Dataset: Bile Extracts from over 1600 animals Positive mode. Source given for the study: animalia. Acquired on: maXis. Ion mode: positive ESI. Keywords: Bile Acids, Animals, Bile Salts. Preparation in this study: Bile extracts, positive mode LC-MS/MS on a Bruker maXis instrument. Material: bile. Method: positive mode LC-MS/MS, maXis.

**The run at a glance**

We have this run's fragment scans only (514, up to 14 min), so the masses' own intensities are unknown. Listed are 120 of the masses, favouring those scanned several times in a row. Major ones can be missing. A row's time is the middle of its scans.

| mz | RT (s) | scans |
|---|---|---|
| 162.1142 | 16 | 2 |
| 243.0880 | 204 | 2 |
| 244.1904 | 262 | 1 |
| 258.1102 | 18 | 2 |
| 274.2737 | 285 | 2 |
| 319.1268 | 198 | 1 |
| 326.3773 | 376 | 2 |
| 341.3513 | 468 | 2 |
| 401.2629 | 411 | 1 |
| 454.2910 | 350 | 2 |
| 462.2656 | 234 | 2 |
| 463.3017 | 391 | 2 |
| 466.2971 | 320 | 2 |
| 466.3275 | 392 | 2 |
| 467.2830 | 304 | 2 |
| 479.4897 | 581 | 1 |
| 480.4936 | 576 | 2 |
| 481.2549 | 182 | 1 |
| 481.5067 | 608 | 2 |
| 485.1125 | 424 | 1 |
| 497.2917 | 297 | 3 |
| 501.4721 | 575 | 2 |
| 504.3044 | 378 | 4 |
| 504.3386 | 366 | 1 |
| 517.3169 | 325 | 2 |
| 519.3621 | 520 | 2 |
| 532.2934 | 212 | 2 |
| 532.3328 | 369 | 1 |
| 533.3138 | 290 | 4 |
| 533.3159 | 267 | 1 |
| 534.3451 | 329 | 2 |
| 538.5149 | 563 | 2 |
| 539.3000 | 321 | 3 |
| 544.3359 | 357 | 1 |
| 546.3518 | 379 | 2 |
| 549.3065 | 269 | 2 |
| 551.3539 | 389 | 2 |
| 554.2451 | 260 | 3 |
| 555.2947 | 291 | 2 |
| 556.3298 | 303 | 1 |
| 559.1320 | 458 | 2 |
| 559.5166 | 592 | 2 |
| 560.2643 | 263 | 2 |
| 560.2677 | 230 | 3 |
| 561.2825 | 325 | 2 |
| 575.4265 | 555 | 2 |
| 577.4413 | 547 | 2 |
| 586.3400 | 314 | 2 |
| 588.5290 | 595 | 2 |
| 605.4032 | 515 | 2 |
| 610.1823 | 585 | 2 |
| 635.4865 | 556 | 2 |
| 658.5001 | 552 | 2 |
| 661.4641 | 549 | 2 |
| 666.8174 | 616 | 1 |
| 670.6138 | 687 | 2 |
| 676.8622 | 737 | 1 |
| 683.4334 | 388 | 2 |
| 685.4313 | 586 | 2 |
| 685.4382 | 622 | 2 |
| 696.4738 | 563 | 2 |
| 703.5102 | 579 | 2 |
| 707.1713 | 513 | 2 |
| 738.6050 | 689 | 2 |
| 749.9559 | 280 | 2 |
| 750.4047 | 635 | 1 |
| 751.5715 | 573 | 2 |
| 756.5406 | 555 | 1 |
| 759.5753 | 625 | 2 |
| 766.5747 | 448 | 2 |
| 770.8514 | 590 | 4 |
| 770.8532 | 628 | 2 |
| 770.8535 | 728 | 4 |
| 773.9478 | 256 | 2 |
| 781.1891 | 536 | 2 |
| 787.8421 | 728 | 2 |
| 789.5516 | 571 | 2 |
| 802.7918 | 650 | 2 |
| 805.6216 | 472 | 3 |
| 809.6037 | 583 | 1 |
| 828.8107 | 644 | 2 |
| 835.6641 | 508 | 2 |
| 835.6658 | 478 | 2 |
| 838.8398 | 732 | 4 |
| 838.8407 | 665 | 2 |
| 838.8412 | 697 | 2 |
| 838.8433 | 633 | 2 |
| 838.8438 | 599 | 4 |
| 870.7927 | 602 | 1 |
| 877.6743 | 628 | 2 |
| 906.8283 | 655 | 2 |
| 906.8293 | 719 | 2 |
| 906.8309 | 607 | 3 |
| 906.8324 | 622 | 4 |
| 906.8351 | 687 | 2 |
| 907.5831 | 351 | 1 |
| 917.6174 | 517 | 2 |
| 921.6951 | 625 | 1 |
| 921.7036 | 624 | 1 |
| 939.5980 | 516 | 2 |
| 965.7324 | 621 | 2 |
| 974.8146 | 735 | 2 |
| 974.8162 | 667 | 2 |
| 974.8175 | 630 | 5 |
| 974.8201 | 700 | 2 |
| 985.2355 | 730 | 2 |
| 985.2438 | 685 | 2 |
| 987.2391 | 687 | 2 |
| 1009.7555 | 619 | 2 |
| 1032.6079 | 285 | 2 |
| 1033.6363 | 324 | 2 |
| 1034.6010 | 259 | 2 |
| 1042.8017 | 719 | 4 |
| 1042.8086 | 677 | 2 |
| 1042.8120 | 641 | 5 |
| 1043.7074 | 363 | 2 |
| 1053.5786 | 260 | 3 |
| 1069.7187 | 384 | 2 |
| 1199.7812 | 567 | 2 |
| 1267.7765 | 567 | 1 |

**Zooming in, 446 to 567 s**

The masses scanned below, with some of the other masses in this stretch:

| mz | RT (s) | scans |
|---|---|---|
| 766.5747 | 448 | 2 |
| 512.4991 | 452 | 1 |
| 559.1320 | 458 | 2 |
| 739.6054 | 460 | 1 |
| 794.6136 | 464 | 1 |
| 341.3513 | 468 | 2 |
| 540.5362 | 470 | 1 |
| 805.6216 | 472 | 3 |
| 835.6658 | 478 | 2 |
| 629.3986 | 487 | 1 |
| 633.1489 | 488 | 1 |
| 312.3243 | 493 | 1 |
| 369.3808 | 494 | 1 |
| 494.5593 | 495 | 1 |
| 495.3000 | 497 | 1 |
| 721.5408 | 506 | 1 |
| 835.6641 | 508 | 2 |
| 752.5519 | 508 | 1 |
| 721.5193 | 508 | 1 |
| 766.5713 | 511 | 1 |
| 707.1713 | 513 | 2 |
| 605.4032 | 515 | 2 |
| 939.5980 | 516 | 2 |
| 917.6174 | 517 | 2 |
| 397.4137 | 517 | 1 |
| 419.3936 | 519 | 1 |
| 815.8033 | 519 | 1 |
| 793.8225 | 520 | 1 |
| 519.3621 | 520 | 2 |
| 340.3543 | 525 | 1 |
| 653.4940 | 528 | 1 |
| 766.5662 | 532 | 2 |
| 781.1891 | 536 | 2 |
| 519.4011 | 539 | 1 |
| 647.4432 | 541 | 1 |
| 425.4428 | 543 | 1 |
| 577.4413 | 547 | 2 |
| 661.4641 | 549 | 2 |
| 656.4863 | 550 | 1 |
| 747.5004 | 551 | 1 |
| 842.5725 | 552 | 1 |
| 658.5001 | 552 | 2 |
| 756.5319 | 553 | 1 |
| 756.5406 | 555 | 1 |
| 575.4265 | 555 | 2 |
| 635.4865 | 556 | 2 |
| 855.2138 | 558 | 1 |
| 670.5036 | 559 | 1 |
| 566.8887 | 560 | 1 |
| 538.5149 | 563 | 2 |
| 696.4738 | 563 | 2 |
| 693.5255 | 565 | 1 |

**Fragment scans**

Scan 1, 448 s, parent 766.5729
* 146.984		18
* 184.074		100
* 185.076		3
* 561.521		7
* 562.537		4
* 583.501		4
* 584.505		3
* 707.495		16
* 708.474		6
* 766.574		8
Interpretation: Composition C44H81NO7P+; not identified further. Class: Glycerophospholipids.
Assigned peaks:
146.984 C4H4O4P+
184.074 C5H15NO4P+
766.574 C44H81NO7P+ precursor

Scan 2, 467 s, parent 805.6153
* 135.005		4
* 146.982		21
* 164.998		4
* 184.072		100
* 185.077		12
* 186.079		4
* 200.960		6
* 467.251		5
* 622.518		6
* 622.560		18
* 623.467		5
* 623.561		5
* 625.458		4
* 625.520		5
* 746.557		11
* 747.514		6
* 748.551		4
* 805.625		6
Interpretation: Tentatively the lipid SM 42:6;O2 (C47H85N2O6P, [M+H]+).
Assigned peaks:
184.072 C5H15NO4P+
622.560 C42H72NO2+
625.458 C36H66O6P+
746.557 C45H79O6P+•
805.625 C47H86N2O6P+ precursor

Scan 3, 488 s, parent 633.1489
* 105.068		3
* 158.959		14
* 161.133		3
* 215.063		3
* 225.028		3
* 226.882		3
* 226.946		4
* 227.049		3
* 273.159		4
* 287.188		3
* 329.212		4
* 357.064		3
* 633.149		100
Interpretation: Likely siloxane background ion. A better scan would help confirm this.

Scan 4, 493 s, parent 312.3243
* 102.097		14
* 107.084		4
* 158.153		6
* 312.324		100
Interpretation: Composition C20H42NO+; not identified further. A better scan would help confirm this.

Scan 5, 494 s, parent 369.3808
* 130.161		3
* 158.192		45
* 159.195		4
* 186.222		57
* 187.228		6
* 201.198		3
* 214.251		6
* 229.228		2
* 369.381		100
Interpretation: Small ions: 158.192 C10H24N+. Formula candidates: C23H49N2O+ 0.30. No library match.

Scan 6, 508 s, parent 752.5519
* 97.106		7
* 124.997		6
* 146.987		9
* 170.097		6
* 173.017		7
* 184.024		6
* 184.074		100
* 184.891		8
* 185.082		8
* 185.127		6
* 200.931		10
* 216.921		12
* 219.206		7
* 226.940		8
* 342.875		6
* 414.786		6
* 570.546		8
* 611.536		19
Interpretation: Best ion formula, uncertain: C43H79NO7P+. Class: Glycerophospholipids.
Assigned peaks:
170.097 C12H12N+
184.074 C5H15NO4P+
185.082 C9H13O4+
570.546 C35H72NO4+

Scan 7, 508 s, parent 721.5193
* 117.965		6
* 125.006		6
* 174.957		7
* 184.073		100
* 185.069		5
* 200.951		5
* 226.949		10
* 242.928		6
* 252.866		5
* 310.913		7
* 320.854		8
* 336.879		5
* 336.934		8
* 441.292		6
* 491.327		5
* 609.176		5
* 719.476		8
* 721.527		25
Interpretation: C41H74N2O6P+; most likely C41H73N2O6P as [M+H]+. No structure assigned. A better scan would help confirm this.
Assigned peaks:
184.073 C5H15NO4P+
185.069 C4H14N2O4P+
441.292 C23H42N2O4P+
721.527 C41H74N2O6P+ precursor

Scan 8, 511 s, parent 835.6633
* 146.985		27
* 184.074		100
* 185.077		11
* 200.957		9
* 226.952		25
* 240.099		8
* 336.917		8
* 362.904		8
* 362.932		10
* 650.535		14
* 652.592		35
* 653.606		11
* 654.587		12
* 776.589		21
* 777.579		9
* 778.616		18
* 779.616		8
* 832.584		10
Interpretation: Best ion formula, uncertain: C49H92N2O6P+.
Assigned peaks:
146.985 C4H4O4P+
184.074 C5H15NO4P+
240.099 C8H19NO5P+
778.616 C46H85NO6P+ (C3H7N lost)

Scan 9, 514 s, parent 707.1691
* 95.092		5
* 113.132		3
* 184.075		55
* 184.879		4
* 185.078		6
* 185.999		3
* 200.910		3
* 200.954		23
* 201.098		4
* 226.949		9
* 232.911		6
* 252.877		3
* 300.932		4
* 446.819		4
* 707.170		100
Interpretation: Likely siloxane background ion. A better scan would help confirm this.

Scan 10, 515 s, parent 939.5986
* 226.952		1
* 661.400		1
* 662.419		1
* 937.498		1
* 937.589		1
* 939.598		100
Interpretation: Best ion formula, uncertain: C51H88O13P+. A better scan would help confirm this.

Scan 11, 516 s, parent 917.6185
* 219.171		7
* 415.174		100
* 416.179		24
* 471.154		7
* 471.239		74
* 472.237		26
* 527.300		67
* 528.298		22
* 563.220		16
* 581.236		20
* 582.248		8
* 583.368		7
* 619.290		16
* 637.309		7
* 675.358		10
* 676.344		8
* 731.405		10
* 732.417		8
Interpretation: Tentatively CC(C)(C)c1cc(CCC(=O)OCC(CO)(COC(=O)CCc2cc(C(C)(C)C)c(O)c(C(C)(C)C)c2)COC(=O)CCc2cc(C(C)(C)C)c(O)c(C(C)(C)C)c2)cc(C(C)(C)C)c1O (C56H84O10, [M+H]+). A better scan would help confirm this.
Candidates for C56H84O10 [M+H]+, with the chance of each:
CC(C)(C)c1cc(CCC(=O)OCC(CO)(COC(=O)CCc2cc(C(C)(C)C)c(O)c(C(C)(C)C)c2)COC(=O)CCc2cc(C(C)(C)C)c(O)c(C(C)(C)C)c2)cc(C(C)(C)C)c1O, p=0.56
none of these, p=0.44
Assigned peaks:
415.174 C23H27O7+
471.239 C27H35O7+
472.237 C34H32O2+•
527.300 C31H43O7+
581.236 C32H37O10+
583.368 C35H51O7+
619.290 C36H43O9+
675.358 C40H51O9+

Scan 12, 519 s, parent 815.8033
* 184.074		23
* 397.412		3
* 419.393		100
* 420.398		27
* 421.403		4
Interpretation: Best ion formula, uncertain: C50H104N4NaO2+. Another ion of the same compound would help confirm this.

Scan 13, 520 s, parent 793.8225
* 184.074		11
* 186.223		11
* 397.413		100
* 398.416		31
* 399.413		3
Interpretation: Best ion formula, uncertain: C50H105N4O2+. Another ion of the same compound would help confirm this.

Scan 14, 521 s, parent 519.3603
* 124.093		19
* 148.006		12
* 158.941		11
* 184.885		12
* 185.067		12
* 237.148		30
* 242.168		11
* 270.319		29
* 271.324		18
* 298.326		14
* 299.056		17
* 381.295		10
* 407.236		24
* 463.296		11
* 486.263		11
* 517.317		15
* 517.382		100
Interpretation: Best ion formula, uncertain: C29H52NaO6+. A better scan would help confirm this. Some main peaks are unassigned, so the spectrum may be mixed.

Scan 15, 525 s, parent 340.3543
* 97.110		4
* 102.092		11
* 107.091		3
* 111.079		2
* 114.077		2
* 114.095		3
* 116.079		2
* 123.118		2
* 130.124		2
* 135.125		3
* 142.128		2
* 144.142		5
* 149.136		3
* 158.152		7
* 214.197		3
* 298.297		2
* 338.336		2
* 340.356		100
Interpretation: Best ion formula, uncertain: C22H46NO+. A better scan would help confirm this.

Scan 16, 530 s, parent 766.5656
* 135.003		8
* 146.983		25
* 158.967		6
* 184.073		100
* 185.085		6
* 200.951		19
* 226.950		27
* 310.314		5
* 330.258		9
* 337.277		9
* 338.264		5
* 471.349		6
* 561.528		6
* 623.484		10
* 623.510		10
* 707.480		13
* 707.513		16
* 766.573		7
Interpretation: Best ion formula, uncertain: C44H81NO7P+. A better scan would help confirm this.
Assigned peaks:
146.983 C4H4O4P+
184.073 C5H15NO4P+
623.484 C37H68O5P+
766.573 C44H81NO7P+ precursor

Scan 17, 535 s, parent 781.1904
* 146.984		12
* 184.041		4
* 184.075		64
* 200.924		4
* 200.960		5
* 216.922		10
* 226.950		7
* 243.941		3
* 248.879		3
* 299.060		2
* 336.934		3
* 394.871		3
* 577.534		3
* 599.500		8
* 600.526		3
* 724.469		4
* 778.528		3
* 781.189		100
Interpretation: Likely siloxane background ion. A better scan would help confirm this.

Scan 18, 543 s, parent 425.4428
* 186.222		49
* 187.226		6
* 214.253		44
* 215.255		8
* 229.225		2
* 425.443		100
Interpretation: Formula candidates: C27H57N2O+ 0.23. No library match.

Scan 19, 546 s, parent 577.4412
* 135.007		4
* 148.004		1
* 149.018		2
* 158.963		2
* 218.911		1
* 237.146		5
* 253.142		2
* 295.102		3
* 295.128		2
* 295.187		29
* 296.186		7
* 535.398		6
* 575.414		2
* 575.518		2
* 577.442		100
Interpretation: Precursor loses C3H6 to 535.398. Formula candidates: C30H61N2O8+ 0.13. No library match.

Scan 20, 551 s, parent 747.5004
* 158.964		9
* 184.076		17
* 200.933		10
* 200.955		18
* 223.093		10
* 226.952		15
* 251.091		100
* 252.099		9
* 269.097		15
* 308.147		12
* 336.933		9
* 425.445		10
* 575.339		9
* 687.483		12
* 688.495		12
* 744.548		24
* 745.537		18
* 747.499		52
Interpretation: Precursor loses C2H4O2 to 687.483. No confident formula. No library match.

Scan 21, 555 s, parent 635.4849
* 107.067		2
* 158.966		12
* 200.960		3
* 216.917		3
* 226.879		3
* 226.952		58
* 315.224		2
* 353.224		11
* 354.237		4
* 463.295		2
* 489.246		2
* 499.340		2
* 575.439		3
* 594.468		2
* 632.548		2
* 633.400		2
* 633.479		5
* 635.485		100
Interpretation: Best ion formula, uncertain: C36H68NaO7+. A better scan would help confirm this.

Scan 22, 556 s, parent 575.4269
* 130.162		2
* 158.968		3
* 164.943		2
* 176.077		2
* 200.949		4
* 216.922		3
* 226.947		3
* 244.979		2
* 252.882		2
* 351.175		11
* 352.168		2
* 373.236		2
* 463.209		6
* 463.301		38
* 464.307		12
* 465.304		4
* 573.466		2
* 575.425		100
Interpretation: Best ion formula, uncertain: C33H60NaO6+. A better scan would help confirm this.
Candidates for C33H60O6 [M+Na]+, with the chance of each:
tris(2-ethylhexyl) cyclohexane-1,2,4-tricarboxylate, CCCCC(CC)COC(=O)C1CCC(C(=O)OCC(CC)CCCC)C(C(=O)OCC(CC)CCCC)C1, p=0.09
tris(2-ethylhexyl) cyclohexane-1,3,5-tricarboxylate, CCCCC(CC)COC(=O)C1CC(C(=O)OCC(CC)CCCC)CC(C(=O)OCC(CC)CCCC)C1, p=0.04
tris(6-methylheptyl) cyclohexane-1,2,4-tricarboxylate, CC(C)CCCCCOC(=O)C1CCC(C(=O)OCCCCCC(C)C)C(C(=O)OCCCCCC(C)C)C1, p=0.04
tris(6-methylheptyl) cyclohexane-1,3,5-tricarboxylate, CC(C)CCCCCOC(=O)C1CC(C(=O)OCCCCCC(C)C)CC(C(=O)OCCCCCC(C)C)C1, p=0.03
tris(2-ethylhexyl) cyclohexane-1,2,3-tricarboxylate, CCCCC(CC)COC(=O)C1CCCC(C(=O)OCC(CC)CCCC)C1C(=O)OCC(CC)CCCC, p=0.03
none of these, p=0.77
Assigned peaks:
373.236 C21H34NaO4+
463.301 C25H44NaO6+
575.425 C33H60NaO6+ precursor

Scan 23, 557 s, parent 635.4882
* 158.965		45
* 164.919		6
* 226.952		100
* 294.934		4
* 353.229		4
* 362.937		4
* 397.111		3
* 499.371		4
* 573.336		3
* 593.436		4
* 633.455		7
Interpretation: Best ion formula, uncertain: C36H68NaO7+. A better scan would help confirm this. Some main peaks are unassigned, so the spectrum may be mixed.

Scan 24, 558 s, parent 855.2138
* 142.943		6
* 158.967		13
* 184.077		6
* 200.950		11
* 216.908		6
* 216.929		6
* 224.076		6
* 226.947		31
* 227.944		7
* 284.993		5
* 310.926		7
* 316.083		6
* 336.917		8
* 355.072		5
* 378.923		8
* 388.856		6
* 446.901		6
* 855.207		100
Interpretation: Best ion formula, uncertain: C42H40NaO18+. A better scan would help confirm this.

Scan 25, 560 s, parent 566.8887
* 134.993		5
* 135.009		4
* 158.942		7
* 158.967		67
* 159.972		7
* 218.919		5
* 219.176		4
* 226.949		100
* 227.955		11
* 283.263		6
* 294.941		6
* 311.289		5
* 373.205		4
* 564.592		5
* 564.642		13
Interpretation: Likely salt cluster ion.

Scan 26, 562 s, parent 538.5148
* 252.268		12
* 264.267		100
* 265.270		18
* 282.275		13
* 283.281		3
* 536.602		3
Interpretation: Composition C34H68NO3+; not identified further. A better scan would help confirm this.

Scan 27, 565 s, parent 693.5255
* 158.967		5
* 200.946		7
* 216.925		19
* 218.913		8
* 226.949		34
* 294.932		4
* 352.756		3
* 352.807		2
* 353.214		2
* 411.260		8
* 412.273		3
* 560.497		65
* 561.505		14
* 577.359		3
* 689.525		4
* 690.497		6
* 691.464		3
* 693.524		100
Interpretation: Likely inorganic or metal-containing ion. A better scan would help confirm this.

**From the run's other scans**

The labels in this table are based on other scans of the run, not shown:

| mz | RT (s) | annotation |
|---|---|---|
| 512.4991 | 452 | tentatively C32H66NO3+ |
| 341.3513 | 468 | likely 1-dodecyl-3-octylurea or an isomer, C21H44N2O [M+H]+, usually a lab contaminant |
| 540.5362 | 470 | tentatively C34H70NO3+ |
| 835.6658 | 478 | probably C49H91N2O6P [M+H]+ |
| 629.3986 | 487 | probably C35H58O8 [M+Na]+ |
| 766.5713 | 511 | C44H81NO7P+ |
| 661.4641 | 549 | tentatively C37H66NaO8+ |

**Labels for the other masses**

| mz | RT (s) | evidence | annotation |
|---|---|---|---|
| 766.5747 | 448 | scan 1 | C44H81NO7P+ |
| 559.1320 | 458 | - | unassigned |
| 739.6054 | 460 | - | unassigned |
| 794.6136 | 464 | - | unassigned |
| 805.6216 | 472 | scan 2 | tentatively SM 42:6;O2, C47H85N2O6P [M+H]+ |
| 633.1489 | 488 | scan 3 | probably a siloxane background ion |
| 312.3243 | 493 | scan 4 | probably C20H42NO+ |
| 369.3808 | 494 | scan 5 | unassigned |
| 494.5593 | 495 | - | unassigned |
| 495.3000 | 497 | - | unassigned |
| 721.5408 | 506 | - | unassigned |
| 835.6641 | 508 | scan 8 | tentatively C49H92N2O6P+ |
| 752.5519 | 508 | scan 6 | tentatively C43H79NO7P+ |
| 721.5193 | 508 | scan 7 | probably C41H73N2O6P [M+H]+ |
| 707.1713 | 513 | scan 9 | probably a siloxane background ion |
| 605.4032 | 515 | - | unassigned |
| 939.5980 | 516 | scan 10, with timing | tentatively C51H88O13P+, though it may just be [M+Na]+ of the molecule that gives 917.6174 (C56H84O10), usually a lab contaminant |
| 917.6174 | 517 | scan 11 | tentatively CC(C)(C)c1cc(CCC(=O)OCC(CO)(COC(=O)CCc2cc(C(C)(C)C)c(O)c(C(C)(C)C)c2)COC(=O)CCc2cc(C(C)(C)C)c(O)c(C(C)(C)C)c2)cc(C(C)(C)C)c1O, C56H84O10 [M+H]+, usually a lab contaminant |
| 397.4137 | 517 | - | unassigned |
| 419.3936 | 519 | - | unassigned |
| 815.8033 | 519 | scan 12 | tentatively C50H104N4NaO2+ |
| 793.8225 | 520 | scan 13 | tentatively C50H105N4O2+ |
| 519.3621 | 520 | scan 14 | tentatively C29H52NaO6+ (the spectrum may be mixed) |
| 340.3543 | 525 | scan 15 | tentatively C22H46NO+ |
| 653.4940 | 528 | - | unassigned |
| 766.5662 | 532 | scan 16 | tentatively C44H81NO7P+ |
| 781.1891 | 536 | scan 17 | probably a siloxane background ion |
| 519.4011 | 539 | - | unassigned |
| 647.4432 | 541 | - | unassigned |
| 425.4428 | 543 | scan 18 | unassigned |
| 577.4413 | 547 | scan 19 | unassigned |
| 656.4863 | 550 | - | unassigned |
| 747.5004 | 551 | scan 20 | unassigned |
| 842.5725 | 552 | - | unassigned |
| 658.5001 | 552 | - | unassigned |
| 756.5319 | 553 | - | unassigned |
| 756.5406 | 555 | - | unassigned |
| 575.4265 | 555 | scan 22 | tentatively C33H60NaO6+ |
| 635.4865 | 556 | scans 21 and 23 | tentatively C36H68NaO7+ |
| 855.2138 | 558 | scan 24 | tentatively C42H40NaO18+ |
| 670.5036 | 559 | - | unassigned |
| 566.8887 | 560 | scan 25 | probably a salt cluster ion |
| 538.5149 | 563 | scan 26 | probably C34H68NO3+ |
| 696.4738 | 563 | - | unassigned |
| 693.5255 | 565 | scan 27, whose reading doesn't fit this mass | unassigned |